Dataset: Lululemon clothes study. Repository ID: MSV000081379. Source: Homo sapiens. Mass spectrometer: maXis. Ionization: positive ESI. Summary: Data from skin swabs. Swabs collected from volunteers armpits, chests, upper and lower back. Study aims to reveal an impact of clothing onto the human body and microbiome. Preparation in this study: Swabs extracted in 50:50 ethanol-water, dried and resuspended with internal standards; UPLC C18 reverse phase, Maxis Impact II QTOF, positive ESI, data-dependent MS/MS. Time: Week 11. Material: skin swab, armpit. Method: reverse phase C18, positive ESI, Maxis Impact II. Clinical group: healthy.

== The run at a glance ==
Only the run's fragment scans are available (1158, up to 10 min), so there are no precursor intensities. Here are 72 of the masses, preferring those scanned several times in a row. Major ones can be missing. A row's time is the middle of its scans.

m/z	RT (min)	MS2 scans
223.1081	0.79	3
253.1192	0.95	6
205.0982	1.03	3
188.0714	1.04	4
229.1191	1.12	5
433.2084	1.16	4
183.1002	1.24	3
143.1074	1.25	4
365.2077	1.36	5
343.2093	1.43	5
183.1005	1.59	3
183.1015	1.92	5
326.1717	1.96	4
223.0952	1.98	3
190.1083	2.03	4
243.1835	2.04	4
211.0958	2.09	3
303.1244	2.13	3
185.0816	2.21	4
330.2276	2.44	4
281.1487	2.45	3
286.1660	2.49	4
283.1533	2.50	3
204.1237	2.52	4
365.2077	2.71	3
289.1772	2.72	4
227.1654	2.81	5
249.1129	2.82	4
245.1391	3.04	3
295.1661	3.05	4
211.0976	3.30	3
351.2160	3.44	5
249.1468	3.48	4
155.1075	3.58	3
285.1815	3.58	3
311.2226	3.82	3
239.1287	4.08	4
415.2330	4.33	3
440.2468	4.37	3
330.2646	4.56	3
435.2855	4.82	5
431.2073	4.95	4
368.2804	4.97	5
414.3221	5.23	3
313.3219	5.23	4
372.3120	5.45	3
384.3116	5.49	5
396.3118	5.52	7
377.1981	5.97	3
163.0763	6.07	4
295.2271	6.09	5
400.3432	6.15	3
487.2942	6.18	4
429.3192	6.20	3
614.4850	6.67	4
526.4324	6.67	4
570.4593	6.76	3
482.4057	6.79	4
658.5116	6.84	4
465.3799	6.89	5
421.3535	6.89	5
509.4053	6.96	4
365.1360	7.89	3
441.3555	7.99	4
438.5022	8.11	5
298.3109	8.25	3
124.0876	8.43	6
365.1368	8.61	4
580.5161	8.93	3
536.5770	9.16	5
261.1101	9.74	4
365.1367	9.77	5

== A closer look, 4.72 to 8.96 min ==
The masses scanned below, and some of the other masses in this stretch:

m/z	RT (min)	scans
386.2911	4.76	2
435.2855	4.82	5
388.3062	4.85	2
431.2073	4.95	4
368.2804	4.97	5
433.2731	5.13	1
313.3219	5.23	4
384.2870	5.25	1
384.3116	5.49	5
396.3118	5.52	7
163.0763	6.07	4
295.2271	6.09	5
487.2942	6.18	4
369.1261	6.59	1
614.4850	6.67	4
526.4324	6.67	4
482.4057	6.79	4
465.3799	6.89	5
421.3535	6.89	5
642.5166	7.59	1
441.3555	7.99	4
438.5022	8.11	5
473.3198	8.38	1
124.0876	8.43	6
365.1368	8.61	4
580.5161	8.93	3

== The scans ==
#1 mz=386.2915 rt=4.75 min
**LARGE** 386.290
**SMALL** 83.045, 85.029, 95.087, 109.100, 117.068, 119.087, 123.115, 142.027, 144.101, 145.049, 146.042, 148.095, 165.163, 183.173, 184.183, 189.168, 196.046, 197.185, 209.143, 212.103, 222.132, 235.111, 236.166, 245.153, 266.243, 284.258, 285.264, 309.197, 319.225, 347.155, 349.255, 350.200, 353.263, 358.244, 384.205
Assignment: Lipid: CAR 14:1;O (C21H39NO5, [M+H]+).
Annotated peaks:
- 85.029 C4H5O2+
- 95.087 C7H11+
- 109.100 C8H13+
- 117.068 C9H9+
- 119.087 C9H11+
- 123.115 C9H15+
- 144.101 C7H14NO2+
- 145.049 C6H9O4+
- 165.163 C12H21+
- 183.173 C12H23O+
- 222.132 C9H20NO5+
- 284.258 C17H34NO2+
- 319.225 C20H31O3+
- 386.290 C21H40NO5+ precursor

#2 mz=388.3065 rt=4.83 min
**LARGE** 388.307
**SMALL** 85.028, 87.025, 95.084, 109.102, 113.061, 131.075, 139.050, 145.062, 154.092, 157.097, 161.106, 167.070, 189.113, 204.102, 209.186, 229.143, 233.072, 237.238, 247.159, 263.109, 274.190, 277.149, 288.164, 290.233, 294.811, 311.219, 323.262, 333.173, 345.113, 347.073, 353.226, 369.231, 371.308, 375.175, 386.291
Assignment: Lipid: CAR 14:0;O (C21H41NO5, [M+H]+). Only the carbons, unsaturation and extra oxygens of the chain are known.
Annotated peaks:
- 85.028 C4H5O2+
- 95.084 C7H11+
- 109.102 C8H13+
- 113.061 C6H9O2+
- 167.070 C9H11O3+
- 189.113 C9H17O4+
- 229.143 C12H21O4+
- 290.233 C15H32NO4+ (loss of C6H10O)
- 311.219 C18H31O4+
- 388.307 C21H42NO5+ precursor

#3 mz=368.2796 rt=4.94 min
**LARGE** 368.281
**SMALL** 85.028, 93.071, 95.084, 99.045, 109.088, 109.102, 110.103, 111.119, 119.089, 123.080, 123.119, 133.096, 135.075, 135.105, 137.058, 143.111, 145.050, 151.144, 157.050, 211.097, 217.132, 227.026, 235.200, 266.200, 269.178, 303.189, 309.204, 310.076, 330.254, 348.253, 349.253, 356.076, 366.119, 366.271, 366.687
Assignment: Lipid: CAR 14:2 (C21H37NO4, [M+H]+).
Annotated peaks:
- 85.028 C4H5O2+
- 93.071 C7H9+
- 95.084 C7H11+
- 99.045 C5H7O2+
- 109.102 C8H13+
- 123.080 C8H11O+
- 137.058 C8H9O2+
- 145.050 C6H9O4+
- 157.050 C7H9O4+
- 211.097 C11H15O4+
- 309.204 C18H29O4+ (loss of C3H9N)
- 368.281 C21H38NO4+ precursor

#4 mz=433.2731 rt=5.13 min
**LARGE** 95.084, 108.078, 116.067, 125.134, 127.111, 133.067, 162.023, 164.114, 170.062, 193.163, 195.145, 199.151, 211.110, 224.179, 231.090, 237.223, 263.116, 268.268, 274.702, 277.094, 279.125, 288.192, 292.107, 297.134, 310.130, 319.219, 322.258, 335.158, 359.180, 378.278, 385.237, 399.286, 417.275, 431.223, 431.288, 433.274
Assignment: Losses from the precursor: H2S to 399.286. By mass alone: 125.134 C9H17+.

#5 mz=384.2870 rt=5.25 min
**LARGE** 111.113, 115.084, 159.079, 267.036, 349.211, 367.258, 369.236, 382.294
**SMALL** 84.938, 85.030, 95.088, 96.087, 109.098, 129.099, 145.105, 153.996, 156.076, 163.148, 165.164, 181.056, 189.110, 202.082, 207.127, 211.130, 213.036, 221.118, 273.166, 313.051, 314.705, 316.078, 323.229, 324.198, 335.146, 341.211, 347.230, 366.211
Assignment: Composition C20H38N3O4+; not identified further. A better scan would help confirm this. Some main peaks are unassigned, so the spectrum may be mixed.

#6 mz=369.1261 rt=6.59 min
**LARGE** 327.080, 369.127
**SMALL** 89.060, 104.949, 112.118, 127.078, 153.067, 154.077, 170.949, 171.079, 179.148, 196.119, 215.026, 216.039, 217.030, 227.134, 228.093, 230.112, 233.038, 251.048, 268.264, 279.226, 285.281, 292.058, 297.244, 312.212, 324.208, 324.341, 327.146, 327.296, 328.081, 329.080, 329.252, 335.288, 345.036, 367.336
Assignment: Likely formula C21H21O4P ([M+H]+, ion C21H22O4P+).
Annotated peaks:
- 327.080 C18H16O4P+ (loss of C3H6)
- 369.127 C21H22O4P+ precursor
Possible structures for C21H21O4P [M+H]+ (probability):
- diphenyl (4-propan-2-ylphenyl) phosphate, CC(C)c1ccc(OP(=O)(Oc2ccccc2)Oc2ccccc2)cc1 0.35
- 2-Isopropylphenyl diphenyl phosphate, CC(C)c1ccccc1OP(=O)(Oc1ccccc1)Oc1ccccc1 0.25
- phenyl [4-(4-propan-2-ylphenyl)phenyl] hydrogen phosphate, CC(C)c1ccc(-c2ccc(OP(=O)(O)Oc3ccccc3)cc2)cc1 0.06
- diphenyl (3-propan-2-ylphenyl) phosphate, CC(C)c1cccc(OP(=O)(Oc2ccccc2)Oc2ccccc2)c1 0.05
- not listed 0.29

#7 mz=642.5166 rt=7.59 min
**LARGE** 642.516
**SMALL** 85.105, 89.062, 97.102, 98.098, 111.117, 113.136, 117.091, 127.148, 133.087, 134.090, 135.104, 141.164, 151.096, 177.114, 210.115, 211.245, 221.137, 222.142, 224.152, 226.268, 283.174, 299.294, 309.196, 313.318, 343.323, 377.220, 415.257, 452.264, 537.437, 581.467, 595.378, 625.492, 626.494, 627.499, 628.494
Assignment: Likely formula C33H68O10 ([M+NH4]+, ion C33H72NO10+). Class: Organooxygen compounds.
Annotated peaks:
- 89.062 C4H9O2+
- 97.102 C7H13+
- 111.117 C8H15+
- 117.091 C6H13O2+
- 127.148 C9H19+
- 133.087 C6H13O3+
- 141.164 C10H21+
- 151.096 C6H15O4+
- 177.114 C8H17O4+
- 210.115 C11H16NO3+
- 221.137 C10H21O5+
- 224.152 C9H22NO5+
- 283.174 C12H27O7+
- 299.294 C19H39O2+
- 415.257 C18H39O10+
- 537.437 C29H61O8+
- 581.467 C31H65O9+ (loss of C2H7NO)
- 625.492 C33H69O10+ (loss of NH3)
- 642.516 C33H72NO10+ precursor
Possible structures for C33H68O10 [M+NH4]+ (probability):
- CCCCCCCCCCCCCCCOCCOCCOCCOCCOCCOCCOCCOCCOCCO 0.51
- not listed 0.49

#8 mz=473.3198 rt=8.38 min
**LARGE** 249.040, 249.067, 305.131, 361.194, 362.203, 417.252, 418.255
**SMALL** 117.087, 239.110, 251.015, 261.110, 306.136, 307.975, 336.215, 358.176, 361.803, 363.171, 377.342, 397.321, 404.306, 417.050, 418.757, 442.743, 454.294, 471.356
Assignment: Likely formula C29H45O3P ([M+H]+, ion C29H46O3P+). Class: Benzene and substituted derivatives.
Annotated peaks:
- 305.131 C17H22O3P+
- 361.194 C21H30O3P+
- 417.252 C25H38O3P+ (loss of C4H8)
Possible structures for C29H45O3P [M+H]+ (probability):
- CC(C)(C)c1ccc(OP(C)(=O)Oc2ccc(C(C)(C)C)cc2C(C)(C)C)c(C(C)(C)C)c1 0.25
- bis(2,4-ditert-butylphenyl) methyl phosphite, COP(Oc1ccc(C(C)(C)C)cc1C(C)(C)C)Oc1ccc(C(C)(C)C)cc1C(C)(C)C 0.14
- Cc1cc(C(C)(C)C)c(OP(O)Oc2ccc(C(C)(C)C)cc2C(C)(C)C)c(C(C)(C)C)c1 0.11
- not listed 0.50

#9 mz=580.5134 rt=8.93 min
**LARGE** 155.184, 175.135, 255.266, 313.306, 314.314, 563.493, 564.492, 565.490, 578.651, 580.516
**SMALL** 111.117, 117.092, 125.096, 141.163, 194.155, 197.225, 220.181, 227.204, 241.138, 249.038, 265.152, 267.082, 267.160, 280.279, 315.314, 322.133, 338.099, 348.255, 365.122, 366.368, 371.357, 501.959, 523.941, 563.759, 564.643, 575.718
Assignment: By mass alone: 141.163 C10H21+, 111.117 C8H15+.

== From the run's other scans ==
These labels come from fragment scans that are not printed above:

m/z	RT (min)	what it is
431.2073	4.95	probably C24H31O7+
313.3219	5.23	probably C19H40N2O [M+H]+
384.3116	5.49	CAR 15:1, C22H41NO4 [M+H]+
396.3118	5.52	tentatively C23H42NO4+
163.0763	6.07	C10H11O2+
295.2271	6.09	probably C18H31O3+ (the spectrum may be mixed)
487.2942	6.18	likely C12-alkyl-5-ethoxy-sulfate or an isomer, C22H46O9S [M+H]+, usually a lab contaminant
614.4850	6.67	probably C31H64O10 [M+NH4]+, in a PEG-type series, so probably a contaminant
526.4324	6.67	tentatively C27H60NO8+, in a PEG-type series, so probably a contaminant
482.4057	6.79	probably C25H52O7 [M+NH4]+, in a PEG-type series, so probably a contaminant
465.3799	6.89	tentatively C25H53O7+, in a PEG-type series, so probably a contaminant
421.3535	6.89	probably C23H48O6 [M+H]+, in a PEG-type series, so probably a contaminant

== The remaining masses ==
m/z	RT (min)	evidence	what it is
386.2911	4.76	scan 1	CAR 14:1;O, C21H39NO5 [M+H]+
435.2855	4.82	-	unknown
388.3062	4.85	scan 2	CAR 14:0;O, C21H41NO5 [M+H]+
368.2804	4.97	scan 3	CAR 14:2, C21H37NO4 [M+H]+
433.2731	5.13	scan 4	unknown
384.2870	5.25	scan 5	probably C20H38N3O4+ (the spectrum may be mixed)
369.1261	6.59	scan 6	probably C21H21O4P [M+H]+
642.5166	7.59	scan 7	probably C33H68O10 [M+NH4]+
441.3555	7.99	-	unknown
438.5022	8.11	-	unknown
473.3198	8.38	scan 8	probably C29H45O3P [M+H]+
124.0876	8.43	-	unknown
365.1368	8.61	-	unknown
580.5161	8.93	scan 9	unknown